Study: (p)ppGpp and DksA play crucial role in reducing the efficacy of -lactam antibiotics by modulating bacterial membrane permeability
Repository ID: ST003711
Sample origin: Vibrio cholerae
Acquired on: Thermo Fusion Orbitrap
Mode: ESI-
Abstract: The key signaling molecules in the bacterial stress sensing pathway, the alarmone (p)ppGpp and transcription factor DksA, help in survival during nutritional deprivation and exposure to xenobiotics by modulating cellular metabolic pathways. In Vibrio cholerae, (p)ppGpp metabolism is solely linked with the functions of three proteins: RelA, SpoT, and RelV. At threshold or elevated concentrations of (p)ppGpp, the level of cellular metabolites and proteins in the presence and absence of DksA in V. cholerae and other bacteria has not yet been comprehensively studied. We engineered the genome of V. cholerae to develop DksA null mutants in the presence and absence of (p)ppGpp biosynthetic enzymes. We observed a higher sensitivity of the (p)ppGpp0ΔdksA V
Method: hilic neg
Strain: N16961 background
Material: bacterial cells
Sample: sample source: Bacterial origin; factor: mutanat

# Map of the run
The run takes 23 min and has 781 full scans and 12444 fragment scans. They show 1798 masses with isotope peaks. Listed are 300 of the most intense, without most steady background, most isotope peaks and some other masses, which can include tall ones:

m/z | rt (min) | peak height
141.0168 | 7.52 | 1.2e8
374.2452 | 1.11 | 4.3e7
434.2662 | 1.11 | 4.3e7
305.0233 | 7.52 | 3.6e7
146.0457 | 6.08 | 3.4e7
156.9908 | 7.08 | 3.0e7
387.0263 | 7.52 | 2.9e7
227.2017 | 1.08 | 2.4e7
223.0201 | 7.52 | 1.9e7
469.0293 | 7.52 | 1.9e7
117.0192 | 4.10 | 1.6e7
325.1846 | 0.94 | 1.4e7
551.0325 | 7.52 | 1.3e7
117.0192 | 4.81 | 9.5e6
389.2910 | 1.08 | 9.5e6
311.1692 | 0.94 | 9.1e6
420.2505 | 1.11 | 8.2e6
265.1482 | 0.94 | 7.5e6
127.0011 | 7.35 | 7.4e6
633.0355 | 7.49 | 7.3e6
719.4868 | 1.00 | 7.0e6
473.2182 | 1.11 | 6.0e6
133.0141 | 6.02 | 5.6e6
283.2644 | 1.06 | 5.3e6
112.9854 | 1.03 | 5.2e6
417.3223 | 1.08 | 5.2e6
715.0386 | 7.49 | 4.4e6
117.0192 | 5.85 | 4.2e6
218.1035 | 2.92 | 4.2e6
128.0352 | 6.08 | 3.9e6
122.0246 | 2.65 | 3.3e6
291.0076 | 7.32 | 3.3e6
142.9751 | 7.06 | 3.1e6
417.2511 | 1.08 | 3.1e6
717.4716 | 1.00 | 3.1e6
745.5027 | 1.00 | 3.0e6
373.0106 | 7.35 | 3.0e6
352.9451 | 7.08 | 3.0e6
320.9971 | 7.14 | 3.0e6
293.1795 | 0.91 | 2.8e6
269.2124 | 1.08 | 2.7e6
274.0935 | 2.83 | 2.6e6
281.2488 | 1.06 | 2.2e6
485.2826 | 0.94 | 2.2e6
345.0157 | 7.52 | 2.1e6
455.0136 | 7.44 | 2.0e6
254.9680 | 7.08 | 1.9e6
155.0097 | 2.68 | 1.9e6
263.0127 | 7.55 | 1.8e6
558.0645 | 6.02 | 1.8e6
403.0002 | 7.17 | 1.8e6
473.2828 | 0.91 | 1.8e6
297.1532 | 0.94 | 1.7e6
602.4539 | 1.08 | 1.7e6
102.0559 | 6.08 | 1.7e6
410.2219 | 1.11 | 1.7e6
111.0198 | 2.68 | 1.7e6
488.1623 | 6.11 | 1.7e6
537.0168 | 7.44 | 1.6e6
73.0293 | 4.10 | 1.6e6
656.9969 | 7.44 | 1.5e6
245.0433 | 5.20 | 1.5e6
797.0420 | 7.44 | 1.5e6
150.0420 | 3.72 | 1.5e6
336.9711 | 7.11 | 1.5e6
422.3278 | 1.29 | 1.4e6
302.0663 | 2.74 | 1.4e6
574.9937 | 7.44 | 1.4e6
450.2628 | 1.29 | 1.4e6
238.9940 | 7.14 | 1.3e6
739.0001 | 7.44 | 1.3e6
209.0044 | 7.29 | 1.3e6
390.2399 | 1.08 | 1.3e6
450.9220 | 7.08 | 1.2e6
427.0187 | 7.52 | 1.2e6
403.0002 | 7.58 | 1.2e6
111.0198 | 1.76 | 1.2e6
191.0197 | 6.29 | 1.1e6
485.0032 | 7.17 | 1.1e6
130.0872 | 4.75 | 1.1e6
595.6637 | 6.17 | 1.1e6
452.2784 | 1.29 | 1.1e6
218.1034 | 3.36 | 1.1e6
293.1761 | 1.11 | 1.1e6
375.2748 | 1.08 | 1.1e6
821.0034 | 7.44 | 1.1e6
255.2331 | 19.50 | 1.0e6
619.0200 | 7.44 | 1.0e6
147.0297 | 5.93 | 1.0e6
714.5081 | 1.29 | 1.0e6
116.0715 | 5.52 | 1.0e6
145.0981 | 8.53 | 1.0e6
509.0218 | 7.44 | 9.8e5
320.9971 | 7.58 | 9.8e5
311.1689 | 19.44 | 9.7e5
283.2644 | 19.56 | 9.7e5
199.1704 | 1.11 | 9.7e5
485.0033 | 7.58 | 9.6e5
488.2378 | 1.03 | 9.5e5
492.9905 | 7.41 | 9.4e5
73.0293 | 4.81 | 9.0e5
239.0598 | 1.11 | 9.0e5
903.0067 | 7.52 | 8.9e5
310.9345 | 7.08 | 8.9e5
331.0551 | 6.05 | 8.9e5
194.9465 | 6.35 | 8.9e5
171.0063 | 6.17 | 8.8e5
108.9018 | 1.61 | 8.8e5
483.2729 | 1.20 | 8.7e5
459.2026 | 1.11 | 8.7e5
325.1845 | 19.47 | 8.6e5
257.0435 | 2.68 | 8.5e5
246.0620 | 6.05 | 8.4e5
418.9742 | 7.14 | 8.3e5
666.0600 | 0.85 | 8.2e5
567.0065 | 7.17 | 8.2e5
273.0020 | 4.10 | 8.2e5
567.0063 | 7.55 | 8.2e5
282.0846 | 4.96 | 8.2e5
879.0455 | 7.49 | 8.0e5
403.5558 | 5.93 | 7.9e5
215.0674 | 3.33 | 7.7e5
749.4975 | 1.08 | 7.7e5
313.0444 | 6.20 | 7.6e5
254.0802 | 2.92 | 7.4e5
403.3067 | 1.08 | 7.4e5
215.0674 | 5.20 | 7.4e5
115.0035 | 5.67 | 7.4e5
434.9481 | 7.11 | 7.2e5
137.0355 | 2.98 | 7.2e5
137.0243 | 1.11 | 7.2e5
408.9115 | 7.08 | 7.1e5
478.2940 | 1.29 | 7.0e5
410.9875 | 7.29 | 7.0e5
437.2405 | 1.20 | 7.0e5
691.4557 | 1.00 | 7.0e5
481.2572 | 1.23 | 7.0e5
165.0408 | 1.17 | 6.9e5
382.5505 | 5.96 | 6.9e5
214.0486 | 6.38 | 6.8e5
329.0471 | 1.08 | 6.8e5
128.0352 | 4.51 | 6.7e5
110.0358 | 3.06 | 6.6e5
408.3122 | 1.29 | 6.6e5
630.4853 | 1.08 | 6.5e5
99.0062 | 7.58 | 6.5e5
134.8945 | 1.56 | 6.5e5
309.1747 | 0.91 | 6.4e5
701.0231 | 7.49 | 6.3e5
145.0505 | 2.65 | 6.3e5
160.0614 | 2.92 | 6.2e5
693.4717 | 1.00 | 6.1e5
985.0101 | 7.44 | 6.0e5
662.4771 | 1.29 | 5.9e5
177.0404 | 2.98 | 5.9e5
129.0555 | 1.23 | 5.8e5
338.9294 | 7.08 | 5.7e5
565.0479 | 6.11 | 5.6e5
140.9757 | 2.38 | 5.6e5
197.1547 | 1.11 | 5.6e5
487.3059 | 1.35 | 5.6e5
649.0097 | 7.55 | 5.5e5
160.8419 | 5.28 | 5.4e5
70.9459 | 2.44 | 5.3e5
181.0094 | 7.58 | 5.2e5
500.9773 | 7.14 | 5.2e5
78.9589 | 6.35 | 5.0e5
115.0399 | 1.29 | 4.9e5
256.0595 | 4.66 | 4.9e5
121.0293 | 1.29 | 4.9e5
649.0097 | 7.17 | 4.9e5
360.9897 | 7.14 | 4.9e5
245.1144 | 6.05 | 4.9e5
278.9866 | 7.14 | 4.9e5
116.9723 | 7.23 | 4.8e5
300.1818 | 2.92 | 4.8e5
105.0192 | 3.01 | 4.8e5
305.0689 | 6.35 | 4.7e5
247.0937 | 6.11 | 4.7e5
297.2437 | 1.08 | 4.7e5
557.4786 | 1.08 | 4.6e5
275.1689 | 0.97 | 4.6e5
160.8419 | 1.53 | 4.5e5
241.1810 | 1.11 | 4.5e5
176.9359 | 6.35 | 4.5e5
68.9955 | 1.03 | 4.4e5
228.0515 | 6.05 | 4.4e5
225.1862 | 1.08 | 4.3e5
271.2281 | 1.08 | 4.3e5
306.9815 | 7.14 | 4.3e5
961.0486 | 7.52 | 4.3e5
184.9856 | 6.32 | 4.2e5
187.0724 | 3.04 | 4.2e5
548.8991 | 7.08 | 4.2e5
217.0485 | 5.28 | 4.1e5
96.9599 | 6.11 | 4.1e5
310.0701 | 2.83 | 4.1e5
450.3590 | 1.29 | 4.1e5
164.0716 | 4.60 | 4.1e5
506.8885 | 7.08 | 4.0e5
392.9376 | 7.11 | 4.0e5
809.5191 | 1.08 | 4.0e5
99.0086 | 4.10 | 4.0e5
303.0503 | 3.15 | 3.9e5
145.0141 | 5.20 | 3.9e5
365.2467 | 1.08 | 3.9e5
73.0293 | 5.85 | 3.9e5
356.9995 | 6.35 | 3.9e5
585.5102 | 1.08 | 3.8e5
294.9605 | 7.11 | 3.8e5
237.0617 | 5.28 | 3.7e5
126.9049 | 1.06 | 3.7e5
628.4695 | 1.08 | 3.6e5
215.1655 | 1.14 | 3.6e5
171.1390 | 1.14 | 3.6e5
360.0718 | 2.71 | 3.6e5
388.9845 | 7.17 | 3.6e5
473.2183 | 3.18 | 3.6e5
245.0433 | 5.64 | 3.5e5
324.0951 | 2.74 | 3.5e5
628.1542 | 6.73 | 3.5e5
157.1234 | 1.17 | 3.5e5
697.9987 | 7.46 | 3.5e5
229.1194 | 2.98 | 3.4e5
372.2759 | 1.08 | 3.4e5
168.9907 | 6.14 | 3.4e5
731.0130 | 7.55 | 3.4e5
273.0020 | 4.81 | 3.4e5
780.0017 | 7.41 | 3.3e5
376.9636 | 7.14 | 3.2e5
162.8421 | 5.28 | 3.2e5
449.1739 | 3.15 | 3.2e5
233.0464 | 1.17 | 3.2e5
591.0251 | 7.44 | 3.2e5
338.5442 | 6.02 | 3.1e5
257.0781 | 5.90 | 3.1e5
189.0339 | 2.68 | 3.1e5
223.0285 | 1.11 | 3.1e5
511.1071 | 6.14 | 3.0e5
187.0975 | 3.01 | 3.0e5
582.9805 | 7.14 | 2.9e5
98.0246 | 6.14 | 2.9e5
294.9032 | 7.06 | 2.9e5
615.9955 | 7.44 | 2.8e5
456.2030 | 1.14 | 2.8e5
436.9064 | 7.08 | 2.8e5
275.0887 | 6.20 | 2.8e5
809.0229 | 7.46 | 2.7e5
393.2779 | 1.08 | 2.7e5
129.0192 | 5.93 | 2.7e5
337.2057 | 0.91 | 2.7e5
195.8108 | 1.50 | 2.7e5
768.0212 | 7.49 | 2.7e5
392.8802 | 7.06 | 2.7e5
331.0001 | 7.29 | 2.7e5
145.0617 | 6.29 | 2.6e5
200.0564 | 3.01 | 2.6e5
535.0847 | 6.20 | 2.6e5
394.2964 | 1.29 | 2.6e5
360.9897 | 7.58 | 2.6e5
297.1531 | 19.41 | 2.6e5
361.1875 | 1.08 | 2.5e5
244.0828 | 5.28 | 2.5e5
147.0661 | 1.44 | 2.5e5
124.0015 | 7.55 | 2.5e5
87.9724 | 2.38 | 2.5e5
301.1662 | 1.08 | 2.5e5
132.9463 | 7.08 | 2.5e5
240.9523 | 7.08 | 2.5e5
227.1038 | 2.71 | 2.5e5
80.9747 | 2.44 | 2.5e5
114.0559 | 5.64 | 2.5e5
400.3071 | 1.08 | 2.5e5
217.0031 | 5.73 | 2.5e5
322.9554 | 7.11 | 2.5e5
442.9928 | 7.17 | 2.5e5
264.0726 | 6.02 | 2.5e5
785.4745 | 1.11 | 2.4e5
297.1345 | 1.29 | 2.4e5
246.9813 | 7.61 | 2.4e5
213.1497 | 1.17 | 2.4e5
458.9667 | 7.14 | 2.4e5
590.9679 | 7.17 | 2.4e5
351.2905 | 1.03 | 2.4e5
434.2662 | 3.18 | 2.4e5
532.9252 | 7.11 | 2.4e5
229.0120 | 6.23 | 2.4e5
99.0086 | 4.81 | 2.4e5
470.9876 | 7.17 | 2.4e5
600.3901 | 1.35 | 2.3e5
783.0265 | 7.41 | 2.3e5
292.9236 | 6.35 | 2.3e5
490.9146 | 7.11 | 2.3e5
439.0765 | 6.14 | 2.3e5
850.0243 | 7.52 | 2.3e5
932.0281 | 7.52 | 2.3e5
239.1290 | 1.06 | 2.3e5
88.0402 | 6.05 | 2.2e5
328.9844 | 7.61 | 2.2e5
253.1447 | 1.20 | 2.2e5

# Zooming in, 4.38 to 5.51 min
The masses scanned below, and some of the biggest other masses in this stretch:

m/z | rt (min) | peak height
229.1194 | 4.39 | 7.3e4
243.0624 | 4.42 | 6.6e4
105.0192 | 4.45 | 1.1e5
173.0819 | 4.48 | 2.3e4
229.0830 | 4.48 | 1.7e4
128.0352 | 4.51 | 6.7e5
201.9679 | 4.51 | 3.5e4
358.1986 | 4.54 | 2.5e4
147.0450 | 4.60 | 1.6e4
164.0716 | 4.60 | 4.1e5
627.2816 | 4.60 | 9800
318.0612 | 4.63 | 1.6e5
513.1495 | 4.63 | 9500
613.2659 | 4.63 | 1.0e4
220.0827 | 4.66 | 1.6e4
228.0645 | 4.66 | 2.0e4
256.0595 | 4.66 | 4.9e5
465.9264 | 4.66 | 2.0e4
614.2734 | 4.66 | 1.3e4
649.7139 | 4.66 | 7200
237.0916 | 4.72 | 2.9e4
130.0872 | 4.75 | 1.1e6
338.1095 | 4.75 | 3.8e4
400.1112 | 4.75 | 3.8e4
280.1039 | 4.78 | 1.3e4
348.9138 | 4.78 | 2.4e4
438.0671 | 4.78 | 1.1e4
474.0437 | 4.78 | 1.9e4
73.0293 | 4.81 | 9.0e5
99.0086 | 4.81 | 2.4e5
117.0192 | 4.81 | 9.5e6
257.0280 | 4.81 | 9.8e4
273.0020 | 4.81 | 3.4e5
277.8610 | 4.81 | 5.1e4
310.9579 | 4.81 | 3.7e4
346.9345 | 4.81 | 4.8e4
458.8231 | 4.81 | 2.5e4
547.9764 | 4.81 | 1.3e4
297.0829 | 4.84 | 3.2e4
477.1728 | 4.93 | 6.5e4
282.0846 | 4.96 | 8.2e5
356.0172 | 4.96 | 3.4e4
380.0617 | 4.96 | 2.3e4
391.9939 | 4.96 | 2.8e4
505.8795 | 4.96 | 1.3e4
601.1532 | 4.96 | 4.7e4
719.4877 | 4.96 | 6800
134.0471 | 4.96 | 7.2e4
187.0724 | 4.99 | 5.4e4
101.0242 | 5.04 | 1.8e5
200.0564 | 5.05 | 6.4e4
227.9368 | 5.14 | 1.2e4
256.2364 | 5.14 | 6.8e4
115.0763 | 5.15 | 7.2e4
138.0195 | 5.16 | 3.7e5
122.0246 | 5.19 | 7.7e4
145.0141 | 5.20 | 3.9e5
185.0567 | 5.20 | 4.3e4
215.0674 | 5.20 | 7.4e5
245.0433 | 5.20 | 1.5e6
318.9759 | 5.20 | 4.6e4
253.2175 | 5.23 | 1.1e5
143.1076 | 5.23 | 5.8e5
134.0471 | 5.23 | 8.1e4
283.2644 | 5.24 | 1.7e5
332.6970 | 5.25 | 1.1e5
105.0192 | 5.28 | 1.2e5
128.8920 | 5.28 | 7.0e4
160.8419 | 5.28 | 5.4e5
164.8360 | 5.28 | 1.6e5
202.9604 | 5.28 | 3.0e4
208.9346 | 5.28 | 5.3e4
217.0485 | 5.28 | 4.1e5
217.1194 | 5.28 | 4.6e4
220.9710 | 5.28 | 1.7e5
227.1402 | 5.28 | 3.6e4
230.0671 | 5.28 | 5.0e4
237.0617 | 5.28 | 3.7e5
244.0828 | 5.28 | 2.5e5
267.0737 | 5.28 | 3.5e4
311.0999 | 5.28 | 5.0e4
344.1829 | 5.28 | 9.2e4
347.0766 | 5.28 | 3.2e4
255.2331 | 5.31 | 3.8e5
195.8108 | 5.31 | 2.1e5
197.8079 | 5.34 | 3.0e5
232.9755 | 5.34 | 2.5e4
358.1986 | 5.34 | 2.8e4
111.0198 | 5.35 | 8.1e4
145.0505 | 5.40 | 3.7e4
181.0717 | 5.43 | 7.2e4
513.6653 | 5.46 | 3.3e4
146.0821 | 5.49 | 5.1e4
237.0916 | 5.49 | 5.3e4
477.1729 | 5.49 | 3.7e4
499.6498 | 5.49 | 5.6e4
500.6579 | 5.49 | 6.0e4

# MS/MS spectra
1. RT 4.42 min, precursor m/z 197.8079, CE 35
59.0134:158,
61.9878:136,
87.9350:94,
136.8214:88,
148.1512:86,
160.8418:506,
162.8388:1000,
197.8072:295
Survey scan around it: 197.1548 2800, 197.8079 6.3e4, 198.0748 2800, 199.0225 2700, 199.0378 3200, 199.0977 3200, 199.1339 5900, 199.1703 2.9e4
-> Likely inorganic or metal-containing ion. (p = 0.80)

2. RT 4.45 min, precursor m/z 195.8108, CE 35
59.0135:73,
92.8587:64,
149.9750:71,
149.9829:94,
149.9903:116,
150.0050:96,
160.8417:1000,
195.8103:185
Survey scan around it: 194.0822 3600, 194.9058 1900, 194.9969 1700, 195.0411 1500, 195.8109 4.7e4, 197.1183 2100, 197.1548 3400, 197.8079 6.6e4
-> Likely inorganic or metal-containing ion. This scan alone may not settle the call. (p = 0.78)

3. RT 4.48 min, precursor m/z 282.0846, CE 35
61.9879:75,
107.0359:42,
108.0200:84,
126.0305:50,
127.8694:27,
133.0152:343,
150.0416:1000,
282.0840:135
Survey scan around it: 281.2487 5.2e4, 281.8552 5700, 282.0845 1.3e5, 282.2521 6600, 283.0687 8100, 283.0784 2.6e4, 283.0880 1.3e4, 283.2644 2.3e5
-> Neutral formula C10H13N5O5 ([M-H]-); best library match Guanosine, SMILES Nc1nc(=O)c2ncn(C3OC(CO)C(O)C3O)c2[nH]1.
Peak assignments: 107.0359: C4H3N4- (loss of C6H9NO5); 108.0200: C4H2N3O- (loss of C6H10N2O4); 126.0305: C4H4N3O2- (loss of C6H8N2O3); 150.0416: C5H4N5O- (*n1cnc2c(=O)nc(N)[nH]c21); 282.0840: precursor

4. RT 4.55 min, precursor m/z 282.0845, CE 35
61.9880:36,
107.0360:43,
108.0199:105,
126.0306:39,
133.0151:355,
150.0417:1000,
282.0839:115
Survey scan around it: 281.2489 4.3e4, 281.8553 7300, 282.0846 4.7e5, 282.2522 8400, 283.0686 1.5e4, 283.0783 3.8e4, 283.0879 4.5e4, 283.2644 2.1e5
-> Putatively Guanosine (C10H13N5O5, [M-H]-): n1c(N)[nH]c2c(ncn2C2OC(CO)C(O)C2O)c1=O.
Peak assignments: 107.0360: C4H3N4- (loss of C6H9NO5); 108.0199: C4H2N3O- (loss of C6H10N2O4); 126.0306: C4H4N3O2- (loss of C6H8N2O3); 150.0417: C5H4N5O- (*n1cnc2c(=O)nc(N)[nH]c21); 282.0839: precursor

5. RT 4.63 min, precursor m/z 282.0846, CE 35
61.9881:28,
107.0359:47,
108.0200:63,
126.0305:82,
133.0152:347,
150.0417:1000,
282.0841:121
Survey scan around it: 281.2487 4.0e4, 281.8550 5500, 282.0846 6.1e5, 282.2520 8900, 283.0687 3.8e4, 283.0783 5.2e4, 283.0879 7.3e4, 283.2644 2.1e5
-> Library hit: Guanosine; C10H13N5O5; [M-H]-; Nc1nc(=O)c2ncn(C3OC(CO)C(O)C3O)c2[nH]1.
Peak assignments: 107.0359: C4H3N4- (loss of C6H9NO5); 108.0200: C4H2N3O- (loss of C6H10N2O4); 126.0305: C4H4N3O2- (loss of C6H8N2O3); 150.0417: C5H4N5O- (*n1cnc2c(=O)nc(N)[nH]c21); 282.0841: precursor

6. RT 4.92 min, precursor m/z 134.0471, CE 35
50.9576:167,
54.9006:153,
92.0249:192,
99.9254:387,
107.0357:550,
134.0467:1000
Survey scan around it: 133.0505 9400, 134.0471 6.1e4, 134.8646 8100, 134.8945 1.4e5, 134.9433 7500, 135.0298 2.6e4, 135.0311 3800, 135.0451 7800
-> Ion formula C5H4N5-; adduct and structure open. (p = 1.00).
Peak assignments: 92.0249: C4H2N3- (loss of CH2N2); 107.0357: C4H3N4- (loss of HCN); 134.0467: precursor

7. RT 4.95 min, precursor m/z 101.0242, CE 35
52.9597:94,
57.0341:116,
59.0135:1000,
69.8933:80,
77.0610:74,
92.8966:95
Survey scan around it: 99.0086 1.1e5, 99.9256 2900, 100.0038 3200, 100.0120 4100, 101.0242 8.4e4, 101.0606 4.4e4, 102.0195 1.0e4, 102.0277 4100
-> Ion C4H5O3-, likely [M-H]- of C4H6O3; structure open. (p = 0.92).
Peak assignments: 57.0341: C3H5O- (loss of CO2); 59.0135: C2H3O2- (loss of C2H2O)

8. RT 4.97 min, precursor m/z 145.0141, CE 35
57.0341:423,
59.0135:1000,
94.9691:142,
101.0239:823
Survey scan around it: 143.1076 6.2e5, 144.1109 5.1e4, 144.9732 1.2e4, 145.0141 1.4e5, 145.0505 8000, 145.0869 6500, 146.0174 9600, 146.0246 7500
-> Ion formula C5H5O5-; adduct and structure open. (p = 0.99).
Peak assignments: 57.0341: C3H5O- (loss of C2O4); 59.0135: C2H3O2- (loss of C3H2O3); 101.0239: C4H5O3- (loss of CO2)

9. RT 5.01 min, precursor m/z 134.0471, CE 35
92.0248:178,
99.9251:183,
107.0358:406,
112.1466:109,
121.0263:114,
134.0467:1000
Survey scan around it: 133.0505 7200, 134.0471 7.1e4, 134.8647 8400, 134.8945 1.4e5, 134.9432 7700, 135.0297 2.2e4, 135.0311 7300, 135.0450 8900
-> Ion formula C5H4N5-; adduct and structure open. (p = 1.00).
Peak assignments: 92.0248: C4H2N3- (loss of CH2N2); 107.0358: C4H3N4- (loss of HCN); 134.0467: precursor

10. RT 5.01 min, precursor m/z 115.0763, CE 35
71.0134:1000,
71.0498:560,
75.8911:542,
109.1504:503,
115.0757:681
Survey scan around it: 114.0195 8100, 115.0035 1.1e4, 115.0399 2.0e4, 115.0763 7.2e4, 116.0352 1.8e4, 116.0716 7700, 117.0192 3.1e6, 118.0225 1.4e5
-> Ion formula C6H11O2-; adduct and structure open. (p = 0.96).
Peak assignments: 71.0134: C3H3O2- (loss of C3H8); 71.0498: C4H7O- (loss of C2H4O); 115.0757: precursor

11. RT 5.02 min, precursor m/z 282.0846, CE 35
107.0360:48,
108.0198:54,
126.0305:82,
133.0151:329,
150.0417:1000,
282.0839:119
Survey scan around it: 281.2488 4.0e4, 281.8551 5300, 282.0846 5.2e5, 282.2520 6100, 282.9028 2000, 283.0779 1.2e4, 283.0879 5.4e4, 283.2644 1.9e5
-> Putatively Guanosine (C10H13N5O5, [M-H]-): Nc1nc(=O)c2ncn(C3OC(CO)C(O)C3O)c2[nH]1.
Peak assignments: 107.0360: C4H3N4- (loss of C6H9NO5); 108.0198: C4H2N3O- (loss of C6H10N2O4); 126.0305: C4H4N3O2- (loss of C6H8N2O3); 150.0417: C5H4N5O- (*n1cnc2c(=O)nc(N)[nH]c21); 282.0839: precursor

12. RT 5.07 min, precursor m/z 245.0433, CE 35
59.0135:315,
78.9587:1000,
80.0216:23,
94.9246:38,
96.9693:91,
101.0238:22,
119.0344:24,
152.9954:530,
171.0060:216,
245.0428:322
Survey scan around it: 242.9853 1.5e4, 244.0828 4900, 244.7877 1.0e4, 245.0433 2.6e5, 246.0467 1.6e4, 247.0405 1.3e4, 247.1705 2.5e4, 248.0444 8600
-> Ion formula C6H14O8P-; adduct and structure open. (p = 0.97).
Peak assignments: 59.0135: C2H3O2- (loss of C4H11O6P); 78.9587: O3P- (loss of C6H14O5); 96.9693: H2O4P- (loss of C6H12O4); 152.9954: C3H6O5P- (loss of C3H8O3); 171.0060: C3H8O6P- (loss of C3H6O2); 245.0428: precursor

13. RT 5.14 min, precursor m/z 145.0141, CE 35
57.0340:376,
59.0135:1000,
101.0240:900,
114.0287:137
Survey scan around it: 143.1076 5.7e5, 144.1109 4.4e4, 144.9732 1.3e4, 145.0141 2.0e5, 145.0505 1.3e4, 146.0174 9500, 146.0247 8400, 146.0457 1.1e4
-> Ion formula C5H5O5-; adduct and structure open. (p = 0.99).
Peak assignments: 57.0340: C3H5O- (loss of C2O4); 59.0135: C2H3O2- (loss of C3H2O3); 101.0240: C4H5O3- (loss of CO2)

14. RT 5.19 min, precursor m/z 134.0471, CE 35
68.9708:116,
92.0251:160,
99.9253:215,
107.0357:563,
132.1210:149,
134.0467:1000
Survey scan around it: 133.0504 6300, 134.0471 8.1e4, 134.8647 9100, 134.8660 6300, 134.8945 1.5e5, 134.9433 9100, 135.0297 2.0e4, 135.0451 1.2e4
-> Ion C5H4N5-, likely [M-H]- of C5H5N5; structure open. (p = 0.98).
Ranked candidates for C5H5N5 [M-H]-: Adenine, Nc1nc[nH]c2ncnc1-2 (0.49); something else (0.51)
Peak assignments: 92.0251: C4H2N3- (loss of CH2N2); 107.0357: C4H3N4- (loss of HCN); 134.0467: precursor

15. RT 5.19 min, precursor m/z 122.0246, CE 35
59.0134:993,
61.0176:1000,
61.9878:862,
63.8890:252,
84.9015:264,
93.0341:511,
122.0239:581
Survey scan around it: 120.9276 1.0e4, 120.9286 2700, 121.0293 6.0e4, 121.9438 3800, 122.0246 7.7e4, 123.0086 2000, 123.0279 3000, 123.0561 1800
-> Tentative composition C6H4NO2-. This scan alone may not settle the call.

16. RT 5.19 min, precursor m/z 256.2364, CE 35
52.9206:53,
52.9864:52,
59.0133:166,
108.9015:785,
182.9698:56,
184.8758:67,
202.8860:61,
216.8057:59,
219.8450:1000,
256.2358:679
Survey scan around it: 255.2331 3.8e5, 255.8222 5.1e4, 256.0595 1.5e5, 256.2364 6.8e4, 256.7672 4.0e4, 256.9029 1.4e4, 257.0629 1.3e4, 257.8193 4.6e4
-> Ion formula C16H31O2-; adduct and structure open. What was isolated is the M+1 isotope of that ion. The spectrum may be mixed.

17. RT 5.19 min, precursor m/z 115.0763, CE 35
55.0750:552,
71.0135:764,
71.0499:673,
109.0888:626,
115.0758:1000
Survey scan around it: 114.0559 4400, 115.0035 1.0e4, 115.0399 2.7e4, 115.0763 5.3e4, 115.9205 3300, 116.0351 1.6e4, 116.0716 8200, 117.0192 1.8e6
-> Ion formula C6H11O2-; adduct and structure open. (p = 0.93).
Peak assignments: 71.0135: C3H3O2- (loss of C3H8); 71.0499: C4H7O- (loss of C2H4O); 115.0758: precursor

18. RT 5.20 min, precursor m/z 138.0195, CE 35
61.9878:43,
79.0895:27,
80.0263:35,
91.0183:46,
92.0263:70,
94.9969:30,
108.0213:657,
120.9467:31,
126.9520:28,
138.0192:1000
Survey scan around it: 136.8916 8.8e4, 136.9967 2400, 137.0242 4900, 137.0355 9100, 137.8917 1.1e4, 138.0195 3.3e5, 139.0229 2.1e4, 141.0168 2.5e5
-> Ion C6H4NO3-, likely [M-H]- of C6H5NO3; structure open.

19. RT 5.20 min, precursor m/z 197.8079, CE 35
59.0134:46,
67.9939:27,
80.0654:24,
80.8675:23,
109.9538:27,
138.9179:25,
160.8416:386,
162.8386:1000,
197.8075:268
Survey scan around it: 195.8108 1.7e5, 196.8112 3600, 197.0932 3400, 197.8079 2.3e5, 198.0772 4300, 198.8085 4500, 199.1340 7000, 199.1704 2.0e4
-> Likely inorganic or metal-containing ion. (p = 0.80)

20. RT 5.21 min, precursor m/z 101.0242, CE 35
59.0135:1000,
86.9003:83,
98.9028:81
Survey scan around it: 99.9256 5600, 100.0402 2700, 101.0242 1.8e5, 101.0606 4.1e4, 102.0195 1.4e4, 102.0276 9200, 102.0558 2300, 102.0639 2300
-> Ion C4H5O3-, likely [M-H]- of C4H6O3; structure open. This scan alone may not settle the call. (p = 0.79).
Ranked candidates for C4H6O3 [M-H]-: Acetic anhydride, CC(=O)OC(C)=O (0.11); something else (0.89)
Peak assignments: 59.0135: C2H3O2- (loss of C2H2O)

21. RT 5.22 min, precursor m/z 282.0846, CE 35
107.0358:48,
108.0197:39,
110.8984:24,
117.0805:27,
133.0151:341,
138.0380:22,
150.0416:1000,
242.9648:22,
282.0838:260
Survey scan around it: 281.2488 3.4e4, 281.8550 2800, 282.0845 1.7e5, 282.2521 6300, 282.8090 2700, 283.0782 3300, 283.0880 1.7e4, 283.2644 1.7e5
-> Tentatively Guanosine, Nc1nc2c(ncn2C2OC(CO)C(O)C2O)c(=O)[nH]1 (C10H13N5O5, [M-H]-). (p = 0.64).
Ranked candidates for C10H13N5O5 [M-H]-: Guanosine, Nc1nc2c(ncn2C2OC(CO)C(O)C2O)c(=O)[nH]1 (0.64); Crotonoside, Nc1nc(O)nc2c1ncn2C1OC(CO)C(O)C1O (0.06); something else (0.30)
Peak assignments: 107.0358: C4H3N4- (loss of C6H9NO5); 150.0416: C5H4N5O- (loss of C5H8O4); 282.0838: precursor

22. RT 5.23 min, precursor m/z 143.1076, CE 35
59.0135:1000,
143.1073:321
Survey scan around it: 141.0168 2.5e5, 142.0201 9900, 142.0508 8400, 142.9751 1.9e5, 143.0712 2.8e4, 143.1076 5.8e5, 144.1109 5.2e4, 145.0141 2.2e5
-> Ion C8H15O2-, likely [M-H]- of C8H16O2; structure open. (p = 0.79).
Ranked candidates for C8H16O2 [M-H]-: Hexyl acetate, CCCCCCOC(C)=O (0.25); something else (0.75)
Peak assignments: 59.0135: C2H3O2- (loss of C6H12); 143.1073: precursor

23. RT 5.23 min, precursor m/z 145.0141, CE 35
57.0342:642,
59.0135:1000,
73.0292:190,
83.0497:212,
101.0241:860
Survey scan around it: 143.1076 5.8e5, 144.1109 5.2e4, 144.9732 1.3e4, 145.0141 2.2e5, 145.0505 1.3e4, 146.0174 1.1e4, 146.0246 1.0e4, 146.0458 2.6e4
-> Ion formula C5H5O5-; adduct and structure open. (p = 0.99).
Peak assignments: 57.0342: C3H5O- (loss of C2O4); 59.0135: C2H3O2- (loss of C3H2O3); 73.0292: C3H5O2- (loss of C2O3); 101.0241: C4H5O3- (loss of CO2)

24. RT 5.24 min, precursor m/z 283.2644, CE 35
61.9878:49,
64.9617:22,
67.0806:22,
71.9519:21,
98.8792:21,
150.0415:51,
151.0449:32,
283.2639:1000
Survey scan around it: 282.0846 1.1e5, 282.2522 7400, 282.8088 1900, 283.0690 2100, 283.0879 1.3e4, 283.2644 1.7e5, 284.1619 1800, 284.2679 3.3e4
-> Tentative composition C18H35O2-.

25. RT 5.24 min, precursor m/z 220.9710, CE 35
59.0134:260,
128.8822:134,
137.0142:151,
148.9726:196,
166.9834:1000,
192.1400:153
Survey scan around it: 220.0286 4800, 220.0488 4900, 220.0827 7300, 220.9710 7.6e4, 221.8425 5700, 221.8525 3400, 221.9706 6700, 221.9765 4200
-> Likely inorganic or metal-containing ion. This scan alone may not settle the call. (p = 0.78)

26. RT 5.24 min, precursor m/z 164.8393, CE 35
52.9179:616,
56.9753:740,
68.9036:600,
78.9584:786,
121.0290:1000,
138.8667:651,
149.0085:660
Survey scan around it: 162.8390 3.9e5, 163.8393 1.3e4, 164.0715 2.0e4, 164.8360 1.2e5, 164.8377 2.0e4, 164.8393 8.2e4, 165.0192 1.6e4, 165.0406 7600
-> Likely inorganic or metal-containing ion. (p = 0.65) The spectrum may be mixed.

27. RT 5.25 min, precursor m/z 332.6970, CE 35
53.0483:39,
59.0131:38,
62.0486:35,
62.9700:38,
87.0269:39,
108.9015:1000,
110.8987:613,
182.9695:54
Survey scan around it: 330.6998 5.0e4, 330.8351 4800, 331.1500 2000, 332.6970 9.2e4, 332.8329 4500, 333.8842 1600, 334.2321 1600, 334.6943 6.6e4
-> Likely inorganic or metal-containing ion. This scan alone may not settle the call. (p = 0.78)

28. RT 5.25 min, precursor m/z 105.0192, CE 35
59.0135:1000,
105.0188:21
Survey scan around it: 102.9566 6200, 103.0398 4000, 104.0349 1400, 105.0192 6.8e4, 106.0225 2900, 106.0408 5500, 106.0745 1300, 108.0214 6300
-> Ion formula C3H5O4-; adduct and structure open. (p = 1.00).
Peak assignments: 59.0135: C2H3O2- (loss of CH2O2); 105.0188: precursor

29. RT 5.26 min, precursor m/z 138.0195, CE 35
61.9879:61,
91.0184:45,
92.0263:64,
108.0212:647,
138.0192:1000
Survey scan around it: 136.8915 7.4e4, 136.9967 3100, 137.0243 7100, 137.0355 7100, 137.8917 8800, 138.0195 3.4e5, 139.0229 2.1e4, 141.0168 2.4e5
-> Ion C6H4NO3-, likely [M-H]- of C6H5NO3; structure open.

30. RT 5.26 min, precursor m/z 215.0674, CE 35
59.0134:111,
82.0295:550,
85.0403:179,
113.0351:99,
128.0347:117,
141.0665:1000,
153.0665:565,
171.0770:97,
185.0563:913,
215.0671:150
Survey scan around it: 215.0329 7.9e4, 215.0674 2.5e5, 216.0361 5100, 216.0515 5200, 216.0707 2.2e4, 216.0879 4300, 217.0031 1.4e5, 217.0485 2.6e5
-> Ion formula C8H11N2O5-; adduct and structure open. (p = 1.00).
Peak assignments: 59.0134: C2H3O2- (loss of C6H8N2O3); 82.0295: C4H4NO- (loss of C4H7NO4); 85.0403: C3H5N2O- (loss of C5H6O4); 113.0351: C4H5N2O2- (loss of C4H6O3); 128.0347: C5H6NO3- (loss of C3H5NO2); 141.0665: C6H9N2O2- (loss of C2H2O3); 153.0665: C7H9N2O2- (loss of CH2O3); 171.0770: C7H11N2O3- (loss of CO2); 185.0563: C7H9N2O4- (loss of CH2O); 215.0671: precursor

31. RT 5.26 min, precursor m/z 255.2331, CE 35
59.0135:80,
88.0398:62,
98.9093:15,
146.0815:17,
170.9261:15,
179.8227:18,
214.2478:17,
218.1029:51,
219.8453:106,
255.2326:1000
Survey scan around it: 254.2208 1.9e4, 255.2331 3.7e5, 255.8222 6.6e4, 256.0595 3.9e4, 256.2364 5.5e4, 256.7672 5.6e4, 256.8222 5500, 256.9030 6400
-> Ion C16H31O2-, likely [M-H]- of C16H32O2; structure open.

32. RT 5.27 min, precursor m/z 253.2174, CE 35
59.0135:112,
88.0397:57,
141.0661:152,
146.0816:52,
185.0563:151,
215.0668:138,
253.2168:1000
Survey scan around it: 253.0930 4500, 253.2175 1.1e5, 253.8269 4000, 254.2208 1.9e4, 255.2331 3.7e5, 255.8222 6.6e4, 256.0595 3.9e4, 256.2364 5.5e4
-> Ion formula C16H29O2-; adduct and structure open.

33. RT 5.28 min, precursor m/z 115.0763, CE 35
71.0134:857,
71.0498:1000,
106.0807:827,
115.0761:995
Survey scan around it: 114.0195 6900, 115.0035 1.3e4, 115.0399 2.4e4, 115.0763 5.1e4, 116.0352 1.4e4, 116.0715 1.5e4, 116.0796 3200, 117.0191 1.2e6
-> Ion formula C6H11O2-; adduct and structure open. (p = 0.94).
Peak assignments: 71.0134: C3H3O2- (loss of C3H8); 71.0498: C4H7O- (loss of C2H4O); 115.0761: precursor

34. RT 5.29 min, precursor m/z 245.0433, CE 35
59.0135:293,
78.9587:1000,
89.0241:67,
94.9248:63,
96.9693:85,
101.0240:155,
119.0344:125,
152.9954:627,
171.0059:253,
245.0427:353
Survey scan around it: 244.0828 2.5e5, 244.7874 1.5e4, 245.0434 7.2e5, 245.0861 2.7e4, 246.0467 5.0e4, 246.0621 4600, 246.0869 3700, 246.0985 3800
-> Ion formula C6H14O8P-; adduct and structure open. (p = 0.97). Class: Organic phosphoric acids and derivatives.
Peak assignments: 59.0135: C2H3O2- (loss of C4H11O6P); 78.9587: O3P- (loss of C6H14O5); 89.0241: C3H5O3- (loss of C3H9O5P); 96.9693: H2O4P- (loss of C6H12O4); 101.0240: C4H5O3-; 119.0344: C4H7O4- (loss of C2H7O4P); 152.9954: C3H6O5P- (loss of C3H8O3); 171.0059: C3H8O6P- (loss of C3H6O2); 245.0427: precursor

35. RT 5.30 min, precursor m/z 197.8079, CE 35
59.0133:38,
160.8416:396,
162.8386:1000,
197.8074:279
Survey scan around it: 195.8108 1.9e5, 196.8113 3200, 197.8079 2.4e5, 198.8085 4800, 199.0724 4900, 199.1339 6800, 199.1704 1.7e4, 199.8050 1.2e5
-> Likely inorganic or metal-containing ion. (p = 0.80)

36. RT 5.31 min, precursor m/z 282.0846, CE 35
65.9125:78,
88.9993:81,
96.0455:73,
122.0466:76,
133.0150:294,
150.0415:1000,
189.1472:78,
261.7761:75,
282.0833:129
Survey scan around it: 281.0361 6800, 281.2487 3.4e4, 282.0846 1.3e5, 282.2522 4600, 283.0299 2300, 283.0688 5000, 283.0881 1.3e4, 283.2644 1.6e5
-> [M-H]- of C10H13N5O5, probably Guanosine, Nc1nc2c(ncn2C2OC(CO)C(O)C2O)c(=O)[nH]1. (p = 0.77). Class: Purine nucleosides.
Ranked candidates for C10H13N5O5 [M-H]-: Guanosine, Nc1nc2c(ncn2C2OC(CO)C(O)C2O)c(=O)[nH]1 (0.77); Crotonoside, Nc1nc(O)nc2c1ncn2C1OC(CO)C(O)C1O (0.05); something else (0.18)
Peak assignments: 96.0455: C5H6NO- (loss of C5H6N4O4); 150.0415: C5H4N5O- (*n1cnc2c(=O)[nH]c(N)nc21); 282.0833: precursor

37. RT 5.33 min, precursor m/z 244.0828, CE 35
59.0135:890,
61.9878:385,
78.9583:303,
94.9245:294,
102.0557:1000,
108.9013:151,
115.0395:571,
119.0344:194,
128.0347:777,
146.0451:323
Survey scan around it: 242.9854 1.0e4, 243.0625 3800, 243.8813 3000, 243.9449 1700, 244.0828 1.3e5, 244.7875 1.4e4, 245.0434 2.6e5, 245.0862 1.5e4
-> Ion formula C10H14NO6-; adduct and structure open. (p = 1.00). Class: Carboxylic acids and derivatives.
Peak assignments: 59.0135: C2H3O2- (loss of C8H11NO4); 102.0557: C4H8NO2- (loss of C6H6O4); 115.0395: C5H7O3- (loss of C5H7NO3); 119.0344: C4H7O4- (loss of C6H7NO2); 128.0347: C5H6NO3- (loss of C5H8O3); 146.0451: C5H8NO4- (loss of C5H6O2)

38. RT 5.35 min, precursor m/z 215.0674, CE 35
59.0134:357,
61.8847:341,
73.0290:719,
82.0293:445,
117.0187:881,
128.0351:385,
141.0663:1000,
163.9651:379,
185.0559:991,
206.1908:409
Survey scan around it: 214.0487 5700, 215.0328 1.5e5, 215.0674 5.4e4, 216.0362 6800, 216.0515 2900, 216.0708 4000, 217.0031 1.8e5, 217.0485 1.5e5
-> Ion formula C8H11N2O5-; adduct and structure open. (p = 0.92).
Ranked candidates for C8H12N2O5 [M-H]-: O=C1CCC(C(=O)NC(CO)C(=O)O)N1 (0.14); something else (0.86)
Peak assignments: 59.0134: C2H3O2- (loss of C6H8N2O3); 73.0290: C3H5O2- (loss of C5H6N2O3); 82.0293: C4H4NO- (loss of C4H7NO4); 117.0187: C4H5O4- (loss of C4H6N2O); 128.0351: C5H6NO3- (loss of C3H5NO2); 141.0663: C6H9N2O2- (loss of C2H2O3); 185.0559: C7H9N2O4- (loss of CH2O)

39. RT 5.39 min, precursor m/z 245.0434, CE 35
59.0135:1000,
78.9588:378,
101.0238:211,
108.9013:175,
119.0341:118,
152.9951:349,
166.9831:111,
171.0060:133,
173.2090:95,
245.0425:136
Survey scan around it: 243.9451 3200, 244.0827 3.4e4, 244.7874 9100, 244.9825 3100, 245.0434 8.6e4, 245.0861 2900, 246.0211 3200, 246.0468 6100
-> Ion formula C6H14O8P-; adduct and structure open. (p = 0.97).
Peak assignments: 59.0135: C2H3O2- (loss of C4H11O6P); 78.9588: O3P- (loss of C6H14O5); 101.0238: C4H5O3-; 119.0341: C4H7O4- (loss of C2H7O4P); 152.9951: C3H6O5P- (loss of C3H8O3); 171.0060: C3H8O6P- (loss of C3H6O2); 245.0425: precursor

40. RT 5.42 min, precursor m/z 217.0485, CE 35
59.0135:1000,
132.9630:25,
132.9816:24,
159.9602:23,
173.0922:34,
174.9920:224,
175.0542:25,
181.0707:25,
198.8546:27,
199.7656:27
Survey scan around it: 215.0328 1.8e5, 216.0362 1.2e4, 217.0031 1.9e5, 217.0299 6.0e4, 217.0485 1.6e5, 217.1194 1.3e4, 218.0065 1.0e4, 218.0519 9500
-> Ion C6H14ClO6-, likely [M+Cl]- of C6H14O6; structure open. This ion alone may not settle the call. (p = 0.91).
Peak assignments: 59.0135: C2H3O2-

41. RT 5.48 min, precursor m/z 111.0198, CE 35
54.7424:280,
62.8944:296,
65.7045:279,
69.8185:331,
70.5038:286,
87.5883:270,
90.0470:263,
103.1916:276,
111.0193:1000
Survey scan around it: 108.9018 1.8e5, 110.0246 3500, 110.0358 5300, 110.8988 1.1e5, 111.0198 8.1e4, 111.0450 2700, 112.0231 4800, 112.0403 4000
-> Tentative composition C4H3N2O2-. This scan alone may not settle the call. Some main peaks are unassigned, so the spectrum may be mixed. The spectrum may be mixed.

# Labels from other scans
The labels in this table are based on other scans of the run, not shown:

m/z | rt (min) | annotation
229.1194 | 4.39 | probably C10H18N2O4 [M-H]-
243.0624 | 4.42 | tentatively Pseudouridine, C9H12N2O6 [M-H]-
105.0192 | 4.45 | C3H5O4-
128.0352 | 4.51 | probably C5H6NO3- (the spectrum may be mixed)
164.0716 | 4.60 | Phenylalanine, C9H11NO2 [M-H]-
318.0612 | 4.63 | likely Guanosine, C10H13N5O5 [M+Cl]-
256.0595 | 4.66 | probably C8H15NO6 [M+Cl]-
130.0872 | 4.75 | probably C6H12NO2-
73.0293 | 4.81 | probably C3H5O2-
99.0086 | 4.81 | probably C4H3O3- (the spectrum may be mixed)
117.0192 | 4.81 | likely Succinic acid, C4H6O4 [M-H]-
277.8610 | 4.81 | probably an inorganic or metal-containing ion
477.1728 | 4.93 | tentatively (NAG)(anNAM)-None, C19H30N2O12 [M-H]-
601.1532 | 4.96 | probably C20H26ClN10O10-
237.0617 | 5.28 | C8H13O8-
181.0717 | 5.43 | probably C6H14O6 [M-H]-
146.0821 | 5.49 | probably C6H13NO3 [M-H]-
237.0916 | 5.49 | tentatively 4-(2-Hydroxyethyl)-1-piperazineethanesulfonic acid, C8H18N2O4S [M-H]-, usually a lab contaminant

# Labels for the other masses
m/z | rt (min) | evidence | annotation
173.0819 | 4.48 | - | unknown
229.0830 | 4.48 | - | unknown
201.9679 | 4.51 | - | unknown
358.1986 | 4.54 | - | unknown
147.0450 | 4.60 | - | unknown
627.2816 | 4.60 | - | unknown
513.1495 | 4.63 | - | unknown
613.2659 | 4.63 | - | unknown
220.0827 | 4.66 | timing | probably [M-H]- of the molecule that gives 256.0595 (C8H15NO6)
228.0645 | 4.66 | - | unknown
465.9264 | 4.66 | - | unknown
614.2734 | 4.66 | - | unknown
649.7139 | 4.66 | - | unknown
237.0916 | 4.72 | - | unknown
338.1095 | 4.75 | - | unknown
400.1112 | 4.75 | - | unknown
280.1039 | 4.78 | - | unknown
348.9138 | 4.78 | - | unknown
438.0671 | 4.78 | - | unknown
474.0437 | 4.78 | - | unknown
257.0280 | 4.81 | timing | probably [2M+Na-2H]- of the molecule that gives 117.0192 (likely Succinic acid)
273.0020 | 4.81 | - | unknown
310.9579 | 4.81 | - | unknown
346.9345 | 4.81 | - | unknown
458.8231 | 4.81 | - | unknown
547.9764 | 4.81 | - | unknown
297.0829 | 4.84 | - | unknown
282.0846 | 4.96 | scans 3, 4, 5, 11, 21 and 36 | putatively Guanosine, C10H13N5O5 [M-H]-
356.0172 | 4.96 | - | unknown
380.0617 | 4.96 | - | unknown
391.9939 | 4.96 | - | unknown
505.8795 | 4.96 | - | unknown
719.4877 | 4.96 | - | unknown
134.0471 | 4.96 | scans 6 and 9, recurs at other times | C5H4N5- (perhaps background, or a peak's tail)
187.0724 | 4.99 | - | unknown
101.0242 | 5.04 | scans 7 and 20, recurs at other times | probably C4H6O3 [M-H]- (perhaps background, or a peak's tail)
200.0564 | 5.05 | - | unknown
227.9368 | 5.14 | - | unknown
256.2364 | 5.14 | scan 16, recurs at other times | perhaps an isotope peak of C16H31O2- (perhaps background, or a peak's tail)
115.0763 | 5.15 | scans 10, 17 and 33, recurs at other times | C6H11O2- (perhaps background, or a peak's tail)
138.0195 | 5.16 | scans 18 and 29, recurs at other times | probably C6H5NO3 [M-H]- (perhaps background, or a peak's tail)
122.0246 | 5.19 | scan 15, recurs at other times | tentatively C6H4NO2- (perhaps background, or a peak's tail)
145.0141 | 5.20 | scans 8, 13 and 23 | C5H5O5-
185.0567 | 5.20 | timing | probably an in-source fragment of the molecule that gives 215.0674 (C8H11N2O5-)
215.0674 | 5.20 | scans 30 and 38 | C8H11N2O5-
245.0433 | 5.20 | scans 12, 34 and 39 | C6H14O8P-
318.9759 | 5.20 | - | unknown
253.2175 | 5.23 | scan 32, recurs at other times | probably C16H29O2- (perhaps background, or a peak's tail)
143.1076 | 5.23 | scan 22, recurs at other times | probably C8H16O2 [M-H]- (perhaps background, or a peak's tail)
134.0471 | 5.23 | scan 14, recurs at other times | probably C5H5N5 [M-H]- (perhaps background, or a peak's tail)
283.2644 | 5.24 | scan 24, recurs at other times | tentatively C18H35O2- (perhaps background, or a peak's tail)
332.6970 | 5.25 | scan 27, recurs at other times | probably an inorganic or metal-containing ion (perhaps background, or a peak's tail)
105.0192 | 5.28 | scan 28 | C3H5O4-
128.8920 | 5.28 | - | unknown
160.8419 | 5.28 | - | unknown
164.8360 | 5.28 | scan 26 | probably an inorganic or metal-containing ion
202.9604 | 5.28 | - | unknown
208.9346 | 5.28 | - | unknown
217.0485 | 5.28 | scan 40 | probably C6H14O6 [M+Cl]-
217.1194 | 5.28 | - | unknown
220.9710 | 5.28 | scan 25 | probably an inorganic or metal-containing ion
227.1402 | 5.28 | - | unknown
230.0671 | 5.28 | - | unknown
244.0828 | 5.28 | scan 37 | C10H14NO6-
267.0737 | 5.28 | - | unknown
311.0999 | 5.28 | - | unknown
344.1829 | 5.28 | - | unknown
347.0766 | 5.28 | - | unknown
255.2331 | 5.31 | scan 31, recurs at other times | probably C16H32O2 [M-H]- (perhaps background, or a peak's tail)
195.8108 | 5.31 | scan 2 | probably an inorganic or metal-containing ion
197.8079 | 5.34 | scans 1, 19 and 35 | probably an inorganic or metal-containing ion
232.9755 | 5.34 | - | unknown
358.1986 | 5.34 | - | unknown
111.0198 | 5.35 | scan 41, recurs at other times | tentatively C4H3N2O2- (the spectrum may be mixed) (perhaps background, or a peak's tail)
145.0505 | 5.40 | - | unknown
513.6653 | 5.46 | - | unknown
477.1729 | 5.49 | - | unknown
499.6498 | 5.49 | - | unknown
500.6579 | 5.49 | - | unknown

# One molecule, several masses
- At 4.66 min, 2 masses probably come from one molecule, C8H15NO6: 256.0595 [M+Cl]- and 220.0827 [M-H]-.
- At 4.81 min, 2 masses probably come from one molecule, likely Succinic acid (C4H6O4): 117.0192 [M-H]- and 257.0280 [2M+Na-2H]-.